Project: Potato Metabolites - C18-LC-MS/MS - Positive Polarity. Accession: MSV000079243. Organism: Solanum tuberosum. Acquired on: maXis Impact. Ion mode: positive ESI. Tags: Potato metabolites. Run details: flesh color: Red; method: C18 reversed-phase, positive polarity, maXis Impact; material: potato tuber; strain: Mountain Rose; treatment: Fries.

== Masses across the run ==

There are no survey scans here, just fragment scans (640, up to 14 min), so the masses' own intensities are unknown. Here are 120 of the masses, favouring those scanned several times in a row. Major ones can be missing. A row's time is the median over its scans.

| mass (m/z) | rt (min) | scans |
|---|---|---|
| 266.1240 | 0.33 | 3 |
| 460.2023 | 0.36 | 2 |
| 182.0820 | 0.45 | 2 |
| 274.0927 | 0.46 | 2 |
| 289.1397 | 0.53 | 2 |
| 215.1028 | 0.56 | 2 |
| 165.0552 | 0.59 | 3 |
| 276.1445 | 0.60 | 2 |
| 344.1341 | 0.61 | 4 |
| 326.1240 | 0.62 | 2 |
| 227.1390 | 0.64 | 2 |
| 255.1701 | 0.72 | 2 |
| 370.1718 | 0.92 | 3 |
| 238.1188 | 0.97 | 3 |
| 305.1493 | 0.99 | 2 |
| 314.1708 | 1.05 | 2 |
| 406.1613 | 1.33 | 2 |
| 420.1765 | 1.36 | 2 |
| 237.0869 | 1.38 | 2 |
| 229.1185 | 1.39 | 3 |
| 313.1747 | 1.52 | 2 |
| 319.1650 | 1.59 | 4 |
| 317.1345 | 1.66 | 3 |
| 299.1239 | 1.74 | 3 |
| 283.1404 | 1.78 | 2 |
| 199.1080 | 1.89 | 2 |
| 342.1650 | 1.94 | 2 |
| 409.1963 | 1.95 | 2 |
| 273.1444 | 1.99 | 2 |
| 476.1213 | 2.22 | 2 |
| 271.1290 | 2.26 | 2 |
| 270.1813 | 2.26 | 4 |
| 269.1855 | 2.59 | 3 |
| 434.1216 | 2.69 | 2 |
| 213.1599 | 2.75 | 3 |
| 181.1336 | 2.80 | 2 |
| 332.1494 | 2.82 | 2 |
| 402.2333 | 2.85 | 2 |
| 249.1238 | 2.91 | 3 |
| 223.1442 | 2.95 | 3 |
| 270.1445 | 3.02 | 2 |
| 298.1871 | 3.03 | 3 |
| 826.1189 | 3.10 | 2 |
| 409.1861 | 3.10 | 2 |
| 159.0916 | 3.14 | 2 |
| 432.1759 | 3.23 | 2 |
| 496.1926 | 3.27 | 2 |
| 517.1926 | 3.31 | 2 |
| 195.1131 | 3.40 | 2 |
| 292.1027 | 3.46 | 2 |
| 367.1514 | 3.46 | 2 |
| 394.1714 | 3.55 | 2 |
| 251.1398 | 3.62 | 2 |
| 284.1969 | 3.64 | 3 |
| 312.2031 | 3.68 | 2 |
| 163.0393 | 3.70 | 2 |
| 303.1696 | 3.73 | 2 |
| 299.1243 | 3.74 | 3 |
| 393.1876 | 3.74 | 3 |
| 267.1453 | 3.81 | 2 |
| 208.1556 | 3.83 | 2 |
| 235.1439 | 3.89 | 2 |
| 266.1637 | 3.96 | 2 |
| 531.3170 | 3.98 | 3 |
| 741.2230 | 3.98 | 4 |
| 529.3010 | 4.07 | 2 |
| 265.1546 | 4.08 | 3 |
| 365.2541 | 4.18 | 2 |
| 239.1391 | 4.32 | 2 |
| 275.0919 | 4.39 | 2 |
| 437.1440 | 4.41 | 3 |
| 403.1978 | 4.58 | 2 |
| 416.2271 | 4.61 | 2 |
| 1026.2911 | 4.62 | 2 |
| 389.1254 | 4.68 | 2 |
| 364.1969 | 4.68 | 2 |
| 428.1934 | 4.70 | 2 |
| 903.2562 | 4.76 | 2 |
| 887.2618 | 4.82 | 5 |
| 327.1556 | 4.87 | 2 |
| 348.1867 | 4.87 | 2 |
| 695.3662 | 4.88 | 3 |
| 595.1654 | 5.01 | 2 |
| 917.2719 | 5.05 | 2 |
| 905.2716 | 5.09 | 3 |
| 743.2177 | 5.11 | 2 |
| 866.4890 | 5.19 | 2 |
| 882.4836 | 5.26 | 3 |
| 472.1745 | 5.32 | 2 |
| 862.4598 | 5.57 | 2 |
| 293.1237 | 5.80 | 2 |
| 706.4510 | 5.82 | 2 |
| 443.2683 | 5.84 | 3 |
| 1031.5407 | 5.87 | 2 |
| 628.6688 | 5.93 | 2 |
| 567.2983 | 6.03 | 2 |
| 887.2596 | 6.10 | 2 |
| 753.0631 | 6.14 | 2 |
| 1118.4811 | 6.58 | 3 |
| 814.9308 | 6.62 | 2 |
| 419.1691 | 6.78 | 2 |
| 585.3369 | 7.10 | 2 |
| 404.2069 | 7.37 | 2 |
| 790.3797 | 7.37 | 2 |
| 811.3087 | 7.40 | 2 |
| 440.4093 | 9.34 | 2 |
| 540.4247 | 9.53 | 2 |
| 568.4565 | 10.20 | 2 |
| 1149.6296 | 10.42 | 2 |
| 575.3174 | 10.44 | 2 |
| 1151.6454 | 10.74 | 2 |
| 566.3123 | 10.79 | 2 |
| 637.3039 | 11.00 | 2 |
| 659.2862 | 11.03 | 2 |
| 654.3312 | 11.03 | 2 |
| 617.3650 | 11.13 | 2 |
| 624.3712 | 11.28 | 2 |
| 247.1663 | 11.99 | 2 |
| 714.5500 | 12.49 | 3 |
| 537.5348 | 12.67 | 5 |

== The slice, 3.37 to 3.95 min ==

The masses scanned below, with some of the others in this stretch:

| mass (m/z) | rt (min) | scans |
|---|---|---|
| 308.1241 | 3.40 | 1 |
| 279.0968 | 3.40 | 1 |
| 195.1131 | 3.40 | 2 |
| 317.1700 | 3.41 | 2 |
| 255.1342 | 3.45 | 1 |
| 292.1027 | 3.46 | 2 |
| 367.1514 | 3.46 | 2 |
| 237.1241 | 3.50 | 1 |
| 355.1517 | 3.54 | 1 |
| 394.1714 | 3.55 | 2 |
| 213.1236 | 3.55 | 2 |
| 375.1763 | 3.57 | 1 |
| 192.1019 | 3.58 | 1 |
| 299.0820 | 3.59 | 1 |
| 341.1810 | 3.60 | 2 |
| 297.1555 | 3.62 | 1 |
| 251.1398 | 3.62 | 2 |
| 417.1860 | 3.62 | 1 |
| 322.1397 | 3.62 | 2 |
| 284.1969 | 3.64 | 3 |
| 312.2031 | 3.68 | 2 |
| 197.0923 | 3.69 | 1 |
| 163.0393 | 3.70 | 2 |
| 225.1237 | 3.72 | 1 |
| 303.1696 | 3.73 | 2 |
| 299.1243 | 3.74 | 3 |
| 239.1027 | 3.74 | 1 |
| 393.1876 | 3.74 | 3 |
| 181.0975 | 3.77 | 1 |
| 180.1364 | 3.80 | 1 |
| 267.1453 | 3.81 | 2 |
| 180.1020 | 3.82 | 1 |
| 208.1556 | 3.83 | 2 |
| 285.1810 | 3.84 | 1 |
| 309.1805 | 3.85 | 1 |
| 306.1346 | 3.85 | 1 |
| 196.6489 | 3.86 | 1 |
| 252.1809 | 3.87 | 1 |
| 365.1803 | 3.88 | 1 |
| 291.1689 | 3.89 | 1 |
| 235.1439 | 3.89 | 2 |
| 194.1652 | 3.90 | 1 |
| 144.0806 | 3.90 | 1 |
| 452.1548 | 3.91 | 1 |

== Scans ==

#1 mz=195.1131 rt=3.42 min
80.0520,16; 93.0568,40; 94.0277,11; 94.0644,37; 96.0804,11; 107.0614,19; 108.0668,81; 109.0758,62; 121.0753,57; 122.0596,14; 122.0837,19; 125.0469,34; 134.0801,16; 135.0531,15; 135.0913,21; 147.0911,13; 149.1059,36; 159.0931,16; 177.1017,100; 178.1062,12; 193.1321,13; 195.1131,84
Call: Ion C10H15N2O2+, likely [M+H]+ of C10H14N2O2; structure open. Confidence 0.96.
Peak assignments: 93.0568: C6H7N+•; 94.0277: C5H4NO+ (C5H11NO lost); 94.0644: C6H8N+ (C4H7NO2 lost); 96.0804: C6H10N+ (C4H5NO2 lost); 107.0614: C6H7N2+ (C4H8O2 lost); 109.0758: C6H9N2+ (C4H6O2 lost); 121.0753: C7H9N2+ (C3H6O2 lost); 122.0596: C7H8NO+ (C3H7NO lost); 122.0837: C7H10N2+•; 125.0469: C6H7NO2+•; 135.0913: C8H11N2+ (C2H4O2 lost); 147.0911: C9H11N2+ (CH4O2 lost); 177.1017: C10H13N2O+ (H2O lost); 195.1131: precursor

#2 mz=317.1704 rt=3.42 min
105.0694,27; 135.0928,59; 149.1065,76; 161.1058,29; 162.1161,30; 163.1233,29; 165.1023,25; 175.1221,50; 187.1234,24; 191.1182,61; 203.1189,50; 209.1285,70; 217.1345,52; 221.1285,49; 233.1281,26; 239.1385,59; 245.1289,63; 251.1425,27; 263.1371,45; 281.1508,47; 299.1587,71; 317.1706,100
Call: Ion C14H25N2O6+, likely [M+H]+ of C14H24N2O6; structure open. Confidence 0.95.
Chance of each structure for C14H24N2O6 [M+H]+: CC(c1cnc(C(C)C(O)C(O)CO)cn1)C(O)C(O)CO, p=15%; other, p=85%
Peak assignments: 105.0694: C8H9+; 135.0928: C8H11N2+ (C6H14O6 lost); 149.1065: C9H13N2+ (C5H12O6 lost); 162.1161: C10H14N2+•; 163.1233: C10H15N2+ (C4H10O6 lost); 165.1023: C9H13N2O+ (C5H12O5 lost); 175.1221: C11H15N2+; 187.1234: C12H15N2+; 191.1182: C11H15N2O+; 203.1189: C12H15N2O+; 209.1285: C11H17N2O2+ (C3H8O4 lost); 217.1345: C13H17N2O+; 221.1285: C12H17N2O2+; 233.1281: C13H17N2O2+; 239.1385: C12H19N2O3+ (C2H6O3 lost); 245.1289: C14H17N2O2+; 263.1371: C14H19N2O3+ (3 H2O lost); 281.1508: C14H21N2O4+ (2 H2O lost); 299.1587: C14H23N2O5+ (H2O lost); 317.1706: precursor

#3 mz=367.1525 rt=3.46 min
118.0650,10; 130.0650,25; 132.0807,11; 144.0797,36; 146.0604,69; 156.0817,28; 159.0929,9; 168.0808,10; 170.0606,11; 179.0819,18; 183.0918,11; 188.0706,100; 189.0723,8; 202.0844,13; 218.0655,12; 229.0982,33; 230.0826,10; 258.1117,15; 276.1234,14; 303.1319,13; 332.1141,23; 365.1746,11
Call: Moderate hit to 1-beta-D-Glucopyranosyl-L-tryptophan, c1cccc2c(CC(N)C(=O)O)cn(C3OC(CO)C(O)C(O)C3O)c12; C17H22N2O7 as [M+H]+. The formula is firmer than the structure.
Peak assignments: 118.0650: C8H8N+; 130.0650: C9H8N+; 132.0807: C9H10N+; 144.0797: C10H10N+; 146.0604: C9H8NO+; 156.0817: C11H10N+; 168.0808: C12H10N+ (C5H13NO7 lost); 170.0606: C11H8NO+ (C6H15NO6 lost); 183.0918: C12H11N2+ (C5H12O7 lost); 188.0706: C11H10NO2+ (C6H13NO5 lost); 218.0655: C8H12NO6+ (C9H11NO lost); 229.0982: C13H13N2O2+ (C4H10O5 lost); 230.0826: C13H12NO3+ (C4H11NO4 lost); 258.1117: C15H16NO3+ (C2H7NO4 lost); 276.1234: C15H18NO4+ (C2H5NO3 lost); 303.1319: C16H19N2O4+ (CH2O2 + H2O lost); 332.1141: C17H18NO6+ (H2O + NH3 lost)

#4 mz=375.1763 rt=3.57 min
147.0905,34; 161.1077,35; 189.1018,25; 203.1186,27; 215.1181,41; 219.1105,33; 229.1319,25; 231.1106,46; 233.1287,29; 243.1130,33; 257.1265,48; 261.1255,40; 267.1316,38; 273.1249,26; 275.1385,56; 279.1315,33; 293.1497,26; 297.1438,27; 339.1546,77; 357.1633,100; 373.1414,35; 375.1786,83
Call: Ion C16H27N2O8+, likely [M+H]+ of C16H26N2O8; structure open. Confidence 0.96.
Peak assignments: 147.0905: C9H11N2+; 161.1077: C10H13N2+; 189.1018: C11H13N2O+; 203.1186: C12H15N2O+; 215.1181: C13H15N2O+; 229.1319: C14H17N2O+; 233.1287: C13H17N2O2+; 243.1130: C14H15N2O2+; 257.1265: C15H17N2O2+; 273.1249: C15H17N2O3+; 275.1385: C15H19N2O3+; 293.1497: C15H21N2O4+; 297.1438: C14H21N2O5+ (C2H6O3 lost); 339.1546: C16H23N2O6+ (2 H2O lost); 357.1633: C16H25N2O7+ (H2O lost); 375.1786: precursor

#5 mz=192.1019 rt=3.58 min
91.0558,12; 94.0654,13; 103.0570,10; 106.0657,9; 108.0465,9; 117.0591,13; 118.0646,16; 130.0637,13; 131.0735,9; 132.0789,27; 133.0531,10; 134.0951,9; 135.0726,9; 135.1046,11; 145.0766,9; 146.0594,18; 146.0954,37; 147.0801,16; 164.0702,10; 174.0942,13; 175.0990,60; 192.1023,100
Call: Composition C11H14NO2+; not identified further. Confidence 0.98.
Peak assignments: 94.0654: C6H8N+ (C5H6O2 lost); 106.0657: C7H8N+ (C4H6O2 lost); 118.0646: C8H8N+ (C3H6O2 lost); 131.0735: C9H9N+•; 133.0531: C8H7NO+•; 134.0951: C9H12N+ (C2H2O2 lost); 135.1046: C9H13N+•; 146.0594: C9H8NO+ (C2H6O lost); 146.0954: C10H12N+ (CH2O2 lost); 147.0801: C10H11O+ (CH3NO lost); 164.0702: C9H10NO2+ (C2H4 lost); 175.0990: C11H13NO+•; 192.1023: precursor

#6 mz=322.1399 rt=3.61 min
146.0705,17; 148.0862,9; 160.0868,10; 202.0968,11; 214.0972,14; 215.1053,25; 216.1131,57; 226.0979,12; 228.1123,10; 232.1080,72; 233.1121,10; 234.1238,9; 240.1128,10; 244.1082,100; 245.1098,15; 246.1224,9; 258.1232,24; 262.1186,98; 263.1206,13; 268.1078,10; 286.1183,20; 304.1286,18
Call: Ion C15H20N3O5+, likely [M+H]+ of C15H19N3O5; structure open. Confidence 0.98.
Peak assignments: 146.0705: C8H8N3+ (C7H12O5 lost); 148.0862: C8H10N3+ (C7H10O5 lost); 160.0868: C9H10N3+ (C6H10O5 lost); 202.0968: C11H12N3O+ (C4H8O4 lost); 214.0972: C12H12N3O+ (C3H8O4 lost); 216.1131: C12H14N3O+ (C3H6O4 lost); 226.0979: C13H12N3O+; 228.1123: C13H14N3O+ (C2H6O4 lost); 232.1080: C12H14N3O2+ (C3H6O3 lost); 234.1238: C12H16N3O2+ (C3H4O3 lost); 240.1128: C14H14N3O+; 244.1082: C13H14N3O2+ (C2H6O3 lost); 246.1224: C13H16N3O2+ (C2H4O3 lost); 258.1232: C14H16N3O2+ (CH2O2 + H2O lost); 262.1186: C13H16N3O3+ (C2H4O2 lost); 268.1078: C15H14N3O2+ (3 H2O lost); 286.1183: C15H16N3O3+ (2 H2O lost); 304.1286: C15H18N3O4+ (H2O lost)

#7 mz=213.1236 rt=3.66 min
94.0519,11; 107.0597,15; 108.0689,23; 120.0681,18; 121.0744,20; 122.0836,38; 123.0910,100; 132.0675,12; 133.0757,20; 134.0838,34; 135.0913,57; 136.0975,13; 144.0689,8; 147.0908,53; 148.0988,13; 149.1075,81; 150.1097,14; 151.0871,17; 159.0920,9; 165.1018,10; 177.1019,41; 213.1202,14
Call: Ion C10H17N2O3+, likely [M+H]+ of C10H16N2O3; structure open. Confidence 0.96.
Chance of each structure for C10H16N2O3 [M+H]+: 4-(5,6-dimethylpyrazin-2-yl)butane-1,2,3-triol, Cc1ncc(CC(O)C(O)CO)nc1C, p=13%; Cc1cnc(C)c(CC(O)C(O)CO)n1 (in silico), p=6%; Cc1cnc(CC(O)C(O)CO)c(C)n1 (in silico), p=3%; other, p=78%
Peak assignments: 94.0519: C5H6N2+•; 107.0597: C6H7N2+ (C4H10O3 lost); 108.0689: C6H8N2+•; 120.0681: C7H8N2+•; 122.0836: C7H10N2+•; 123.0910: C7H11N2+ (C3H6O3 lost); 132.0675: C8H8N2+•; 133.0757: C8H9N2+; 134.0838: C8H10N2+•; 135.0913: C8H11N2+ (C2H6O3 lost); 147.0908: C9H11N2+; 148.0988: C9H12N2+•; 149.1075: C9H13N2+ (CH2O2 + H2O lost); 151.0871: C8H11N2O+ (C2H6O2 lost); 159.0920: C10H11N2+ (3 H2O lost); 165.1018: C9H13N2O+ (CH4O2 lost); 177.1019: C10H13N2O+ (2 H2O lost)

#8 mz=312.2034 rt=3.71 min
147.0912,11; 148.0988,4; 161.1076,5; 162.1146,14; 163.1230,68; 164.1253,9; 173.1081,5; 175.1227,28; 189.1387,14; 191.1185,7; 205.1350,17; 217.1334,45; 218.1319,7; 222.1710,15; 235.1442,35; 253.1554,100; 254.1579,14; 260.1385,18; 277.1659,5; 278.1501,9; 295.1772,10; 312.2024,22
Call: Best ion formula, uncertain: C14H26N5O3+. Confidence 0.59.
Peak assignments: 147.0912: C9H11N2+ (C5H15N3O3 lost); 161.1076: C10H13N2+ (C4H13N3O3 lost); 162.1146: C10H14N2+•; 163.1230: C10H15N2+ (C4H11N3O3 lost); 173.1081: C11H13N2+; 175.1227: C11H15N2+ (C3H11N3O3 lost); 189.1387: C12H17N2+ (C2H9N3O3 lost); 191.1185: C11H15N2O+ (C3H11N3O2 lost); 205.1350: C12H17N2O+ (C2H9N3O2 lost); 217.1334: C13H17N2O+; 222.1710: C11H20N5+ (C3H6O3 lost); 235.1442: C13H19N2O2+ (CH7N3O lost); 253.1554: C13H21N2O3+ (CH5N3 lost); 277.1659: C14H21N4O2+ (H2O + NH3 lost); 295.1772: C14H23N4O3+ (NH3 lost); 312.2024: precursor

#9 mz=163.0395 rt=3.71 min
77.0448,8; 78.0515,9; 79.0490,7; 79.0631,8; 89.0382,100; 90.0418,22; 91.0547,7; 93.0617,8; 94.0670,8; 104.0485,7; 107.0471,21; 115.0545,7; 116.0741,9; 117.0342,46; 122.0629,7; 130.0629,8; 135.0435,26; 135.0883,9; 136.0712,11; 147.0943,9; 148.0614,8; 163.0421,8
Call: Composition C9H7O3+; not identified further. Confidence 1.00.
Chance of each structure for C9H8O4 [M+H-H2O]+: Caffeic acid, O=C(O)C=Cc1ccc(O)c(O)c1, p=25%; other, p=75%
Peak assignments: 89.0382: C7H5+ (C2H2O3 lost); 91.0547: C7H7+ (C2O3 lost); 117.0342: C8H5O+ (CH2O2 lost); 135.0435: C8H7O2+ (CO lost)

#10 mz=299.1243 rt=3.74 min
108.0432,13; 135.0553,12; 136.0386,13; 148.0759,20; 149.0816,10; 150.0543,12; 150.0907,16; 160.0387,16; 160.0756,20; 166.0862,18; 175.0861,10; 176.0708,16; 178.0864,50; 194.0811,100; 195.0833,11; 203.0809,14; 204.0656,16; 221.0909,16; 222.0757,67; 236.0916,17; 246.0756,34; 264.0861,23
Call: Best ion formula, uncertain: C13H19N2O6+. Confidence 0.81.
Peak assignments: 108.0432: C6H6NO+ (C7H13NO5 lost); 135.0553: C7H7N2O+ (C6H12O5 lost); 136.0386: C7H6NO2+ (C6H13NO4 lost); 148.0759: C9H10NO+ (C4H9NO5 lost); 149.0816: C6H13O4+ (C7H6N2O2 lost); 150.0543: C8H8NO2+ (C5H11NO4 lost); 150.0907: C9H12NO+ (C4H7NO5 lost); 160.0387: C9H6NO2+; 160.0756: C10H10NO+ (C3H9NO5 lost); 166.0862: C9H12NO2+ (C4H7NO4 lost); 175.0861: C10H11N2O+ (C3H8O5 lost); 176.0708: C10H10NO2+ (C3H9NO4 lost); 178.0864: C10H12NO2+ (C3H7NO4 lost); 194.0811: C10H12NO3+ (C3H7NO3 lost); 203.0809: C11H11N2O2+; 204.0656: C11H10NO3+; 221.0909: C11H13N2O3+ (C2H6O3 lost); 222.0757: C11H12NO4+ (C2H7NO2 lost); 236.0916: C12H14NO4+ (CH5NO2 lost); 246.0756: C13H12NO4+ (2 H2O + NH3 lost); 264.0861: C13H14NO5+ (H2O + NH3 lost)

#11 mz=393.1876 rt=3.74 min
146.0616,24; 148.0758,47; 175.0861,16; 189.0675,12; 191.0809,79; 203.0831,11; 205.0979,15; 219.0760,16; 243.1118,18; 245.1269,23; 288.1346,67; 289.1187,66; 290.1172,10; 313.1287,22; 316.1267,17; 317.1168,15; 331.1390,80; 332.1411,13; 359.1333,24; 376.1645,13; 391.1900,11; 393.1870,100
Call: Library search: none. No formula scored well.

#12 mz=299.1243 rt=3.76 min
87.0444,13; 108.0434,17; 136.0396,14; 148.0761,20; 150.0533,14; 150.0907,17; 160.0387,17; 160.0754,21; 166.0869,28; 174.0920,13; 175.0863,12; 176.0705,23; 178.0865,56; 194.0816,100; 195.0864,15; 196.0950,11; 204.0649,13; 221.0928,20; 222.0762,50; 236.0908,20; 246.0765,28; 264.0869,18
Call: Best ion formula, uncertain: C13H19N2O6+. Confidence 0.81.
Peak assignments: 87.0444: C4H7O2+; 108.0434: C6H6NO+ (C7H13NO5 lost); 136.0396: C7H6NO2+ (C6H13NO4 lost); 148.0761: C9H10NO+ (C4H9NO5 lost); 150.0907: C9H12NO+ (C4H7NO5 lost); 160.0387: C9H6NO2+; 160.0754: C10H10NO+ (C3H9NO5 lost); 166.0869: C9H12NO2+ (C4H7NO4 lost); 174.0920: C11H12NO+ (C2H7NO5 lost); 175.0863: C10H11N2O+ (C3H8O5 lost); 176.0705: C10H10NO2+ (C3H9NO4 lost); 178.0865: C10H12NO2+ (C3H7NO4 lost); 194.0816: C10H12NO3+ (C3H7NO3 lost); 204.0649: C11H10NO3+; 221.0928: C11H13N2O3+ (C2H6O3 lost); 222.0762: C11H12NO4+ (C2H7NO2 lost); 236.0908: C12H14NO4+ (CH5NO2 lost); 246.0765: C13H12NO4+ (2 H2O + NH3 lost); 264.0869: C13H14NO5+ (H2O + NH3 lost)

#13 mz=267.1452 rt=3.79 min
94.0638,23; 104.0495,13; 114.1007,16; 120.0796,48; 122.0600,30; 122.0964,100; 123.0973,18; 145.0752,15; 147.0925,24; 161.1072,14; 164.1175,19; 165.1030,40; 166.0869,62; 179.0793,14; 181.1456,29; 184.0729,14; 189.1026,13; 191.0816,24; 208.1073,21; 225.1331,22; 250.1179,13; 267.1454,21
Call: Ion C12H19N4O3+, likely [M+H]+ of C12H18N4O3; structure open. Confidence 0.72.
Peak assignments: 104.0495: C7H6N+ (C5H13N3O3 lost); 120.0796: C8H10N+ (C4H9N3O3 lost); 122.0600: C7H8NO+ (C5H11N3O2 lost); 122.0964: C8H12N+ (C4H7N3O3 lost); 145.0752: C9H9N2+ (C3H10N2O3 lost); 147.0925: C9H11N2+ (C3H8N2O3 lost); 161.1072: C10H13N2+ (C2H6N2O3 lost); 164.1175: C9H14N3+ (C3H5NO3 lost); 165.1030: C9H13N2O+ (C3H6N2O2 lost); 166.0869: C9H12NO2+ (C3H7N3O lost); 181.1456: C9H17N4+ (C3H2O3 lost); 189.1026: C11H13N2O+ (CH6N2O2 lost); 191.0816: C10H11N2O2+ (C2H8N2O lost); 208.1073: C10H14N3O2+ (C2H5NO lost); 225.1331: C10H17N4O2+ (C2H2O lost); 250.1179: C12H16N3O3+ (NH3 lost); 267.1454: precursor

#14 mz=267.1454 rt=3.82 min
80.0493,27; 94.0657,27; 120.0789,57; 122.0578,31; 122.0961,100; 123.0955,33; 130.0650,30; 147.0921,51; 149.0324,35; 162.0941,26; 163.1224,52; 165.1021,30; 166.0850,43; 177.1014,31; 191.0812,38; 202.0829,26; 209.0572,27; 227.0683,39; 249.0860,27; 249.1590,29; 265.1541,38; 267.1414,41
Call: Ion C12H19N4O3+, likely [M+H]+ of C12H18N4O3; structure open. This scan alone may not settle the call. Confidence 0.72.
Peak assignments: 80.0493: C5H6N+ (C7H13N3O3 lost); 94.0657: C6H8N+ (C6H11N3O3 lost); 122.0578: C5H6N4+•; 122.0961: C8H12N+ (C4H7N3O3 lost); 130.0650: C9H8N+ (C3H11N3O3 lost); 147.0921: C9H11N2+ (C3H8N2O3 lost); 163.1224: C10H15N2+ (C2H4N2O3 lost); 165.1021: C9H13N2O+ (C3H6N2O2 lost); 177.1014: C10H13N2O+ (C2H6N2O2 lost); 191.0812: C10H11N2O2+ (C2H8N2O lost)

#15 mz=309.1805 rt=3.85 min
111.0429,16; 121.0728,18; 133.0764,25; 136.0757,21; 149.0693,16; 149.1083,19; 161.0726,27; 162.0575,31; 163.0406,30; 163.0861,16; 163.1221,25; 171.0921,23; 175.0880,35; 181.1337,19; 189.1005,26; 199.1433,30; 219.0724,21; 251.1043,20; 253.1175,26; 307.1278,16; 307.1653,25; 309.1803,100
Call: Best ion formula, uncertain: C16H25N2O4+. Confidence 0.57.
Peak assignments: 111.0429: C6H7O2+ (C10H18N2O2 lost); 133.0764: C8H9N2+ (C8H16O4 lost); 136.0757: C8H10NO+ (C8H15NO3 lost); 149.1083: C9H13N2+ (C7H12O4 lost); 163.0861: C9H11N2O+ (C7H14O3 lost); 163.1221: C10H15N2+ (C6H10O4 lost); 181.1337: C10H17N2O+ (C6H8O3 lost); 199.1433: C10H19N2O2+ (C6H6O2 lost); 251.1043: C12H15N2O4+ (C4H10 lost); 253.1175: C12H17N2O4+ (C4H8 lost); 309.1803: precursor

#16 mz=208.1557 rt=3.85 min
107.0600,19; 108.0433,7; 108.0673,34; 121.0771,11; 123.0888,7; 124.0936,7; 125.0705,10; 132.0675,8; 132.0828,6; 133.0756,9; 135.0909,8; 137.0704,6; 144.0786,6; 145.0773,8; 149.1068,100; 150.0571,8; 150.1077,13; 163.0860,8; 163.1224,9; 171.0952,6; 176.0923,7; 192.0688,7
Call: Ion C10H18N5+, likely [M+H]+ of C10H17N5; structure open. This scan alone may not settle the call. Confidence 0.84.
Peak assignments: 107.0600: C6H7N2+ (C4H11N3 lost); 108.0673: C6H8N2+•; 121.0771: C7H9N2+ (C3H9N3 lost); 133.0756: C8H9N2+ (C2H9N3 lost); 135.0909: C8H11N2+ (C2H7N3 lost); 149.1068: C9H13N2+ (CH5N3 lost)

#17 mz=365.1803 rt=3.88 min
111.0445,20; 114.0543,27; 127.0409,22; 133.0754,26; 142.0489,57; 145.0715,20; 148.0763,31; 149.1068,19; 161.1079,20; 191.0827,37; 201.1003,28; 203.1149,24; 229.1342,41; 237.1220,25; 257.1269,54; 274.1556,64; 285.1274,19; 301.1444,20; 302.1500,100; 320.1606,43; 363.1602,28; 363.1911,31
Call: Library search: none. No formula scored well. Precursor loses CH3NO to 320.1606. Low-mass fragments fit 149.1068 C9H13N2+.

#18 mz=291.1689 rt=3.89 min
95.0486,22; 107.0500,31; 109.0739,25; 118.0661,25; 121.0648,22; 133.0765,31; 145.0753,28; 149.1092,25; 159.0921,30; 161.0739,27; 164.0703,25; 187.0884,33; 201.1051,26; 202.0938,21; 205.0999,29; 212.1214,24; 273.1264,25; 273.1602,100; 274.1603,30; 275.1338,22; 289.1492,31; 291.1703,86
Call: Best ion formula, uncertain: C16H23N2O3+.

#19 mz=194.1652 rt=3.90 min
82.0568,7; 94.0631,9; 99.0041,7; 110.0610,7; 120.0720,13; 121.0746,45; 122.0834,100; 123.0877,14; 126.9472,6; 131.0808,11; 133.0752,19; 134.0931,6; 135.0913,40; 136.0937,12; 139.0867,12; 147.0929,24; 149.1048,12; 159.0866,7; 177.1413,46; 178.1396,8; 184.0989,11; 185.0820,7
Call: Composition C11H20N3+; not identified further. This scan alone may not settle the call.

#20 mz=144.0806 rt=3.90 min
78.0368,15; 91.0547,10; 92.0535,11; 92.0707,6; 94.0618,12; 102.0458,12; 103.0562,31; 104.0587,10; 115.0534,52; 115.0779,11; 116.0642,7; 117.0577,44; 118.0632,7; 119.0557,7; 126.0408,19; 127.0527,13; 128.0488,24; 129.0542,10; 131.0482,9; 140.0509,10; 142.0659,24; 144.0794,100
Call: Composition C10H10N+; not identified further. This scan alone may not settle the call.

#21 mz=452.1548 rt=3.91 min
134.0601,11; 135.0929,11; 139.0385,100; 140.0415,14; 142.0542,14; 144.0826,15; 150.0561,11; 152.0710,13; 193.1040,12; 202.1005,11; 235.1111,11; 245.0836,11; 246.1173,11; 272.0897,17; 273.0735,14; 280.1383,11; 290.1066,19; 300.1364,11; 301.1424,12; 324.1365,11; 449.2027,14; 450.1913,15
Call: Best ion formula, uncertain: C21H26NO10+. This scan alone may not settle the call. Confidence 0.89.
Peak assignments: 134.0601: C8H8NO+; 139.0385: C7H7O3+; 152.0710: C8H10NO2+; 235.1111: C17H15O+; 245.0836: C17H11NO+•; 272.0897: C15H14NO4+ (C6H12O6 lost); 273.0735: C15H13O5+ (C6H13NO5 lost); 300.1364: C18H20O4+•; 301.1424: C18H21O4+ (C3H5NO6 lost); 324.1365: C20H20O4+•

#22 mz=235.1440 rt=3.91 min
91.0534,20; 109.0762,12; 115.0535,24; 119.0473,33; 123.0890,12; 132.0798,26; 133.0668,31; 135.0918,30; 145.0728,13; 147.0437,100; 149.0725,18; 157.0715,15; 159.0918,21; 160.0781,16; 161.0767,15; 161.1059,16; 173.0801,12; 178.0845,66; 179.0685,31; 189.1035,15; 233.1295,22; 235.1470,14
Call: Best ion formula, uncertain: C13H19N2O2+.

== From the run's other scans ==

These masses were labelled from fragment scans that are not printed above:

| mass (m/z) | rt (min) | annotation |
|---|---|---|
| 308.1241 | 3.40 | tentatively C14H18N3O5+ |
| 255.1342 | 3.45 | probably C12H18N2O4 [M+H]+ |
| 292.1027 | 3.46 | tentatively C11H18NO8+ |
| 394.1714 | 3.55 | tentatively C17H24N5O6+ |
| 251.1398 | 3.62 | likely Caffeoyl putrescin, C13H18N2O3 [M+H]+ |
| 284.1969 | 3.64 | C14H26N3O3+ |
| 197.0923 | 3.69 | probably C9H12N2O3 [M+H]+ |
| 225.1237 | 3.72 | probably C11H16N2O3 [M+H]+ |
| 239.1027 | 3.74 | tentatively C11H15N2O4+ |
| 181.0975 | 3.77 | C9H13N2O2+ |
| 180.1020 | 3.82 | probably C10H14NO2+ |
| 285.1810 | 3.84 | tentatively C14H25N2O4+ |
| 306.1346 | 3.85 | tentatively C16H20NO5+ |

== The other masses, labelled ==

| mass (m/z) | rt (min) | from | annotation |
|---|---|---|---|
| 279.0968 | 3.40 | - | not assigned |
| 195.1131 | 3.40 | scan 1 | probably C10H14N2O2 [M+H]+ |
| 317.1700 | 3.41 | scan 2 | probably C14H24N2O6 [M+H]+ |
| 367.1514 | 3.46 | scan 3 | tentatively 1-beta-D-Glucopyranosyl-L-tryptophan or an isomer, C17H22N2O7 [M+H]+ |
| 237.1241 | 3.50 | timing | probably [M+H-H2O]+ of the molecule that gives 255.1342 (C12H18N2O4) |
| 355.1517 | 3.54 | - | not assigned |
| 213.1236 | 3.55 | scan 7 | probably C10H16N2O3 [M+H]+ |
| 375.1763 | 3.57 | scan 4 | probably C16H26N2O8 [M+H]+ |
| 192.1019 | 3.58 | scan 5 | C11H14NO2+ |
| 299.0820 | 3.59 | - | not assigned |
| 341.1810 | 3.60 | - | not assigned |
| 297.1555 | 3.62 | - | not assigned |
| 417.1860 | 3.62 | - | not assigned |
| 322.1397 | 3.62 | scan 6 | probably C15H19N3O5 [M+H]+ |
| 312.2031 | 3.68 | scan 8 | tentatively C14H26N5O3+ |
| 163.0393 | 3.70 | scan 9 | C9H7O3+ |
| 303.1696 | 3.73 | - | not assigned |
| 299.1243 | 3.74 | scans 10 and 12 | tentatively C13H19N2O6+ |
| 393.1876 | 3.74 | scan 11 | not assigned |
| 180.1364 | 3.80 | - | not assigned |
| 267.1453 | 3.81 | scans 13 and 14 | probably C12H18N4O3 [M+H]+ |
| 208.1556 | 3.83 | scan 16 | probably C10H17N5 [M+H]+ |
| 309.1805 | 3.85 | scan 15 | tentatively C16H25N2O4+ |
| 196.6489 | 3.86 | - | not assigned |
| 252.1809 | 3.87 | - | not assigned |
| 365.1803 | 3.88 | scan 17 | not assigned |
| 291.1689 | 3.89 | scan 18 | tentatively C16H23N2O3+ |
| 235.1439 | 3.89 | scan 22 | tentatively C13H19N2O2+ |
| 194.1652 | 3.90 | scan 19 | probably C11H20N3+ |
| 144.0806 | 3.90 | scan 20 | probably C10H10N+ |
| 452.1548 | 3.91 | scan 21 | tentatively C21H26NO10+ |

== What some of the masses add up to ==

- At 3.45 min, 2 masses probably come from one molecule, C12H18N2O4: 255.1342 [M+H]+ and 237.1241 [M+H-H2O]+.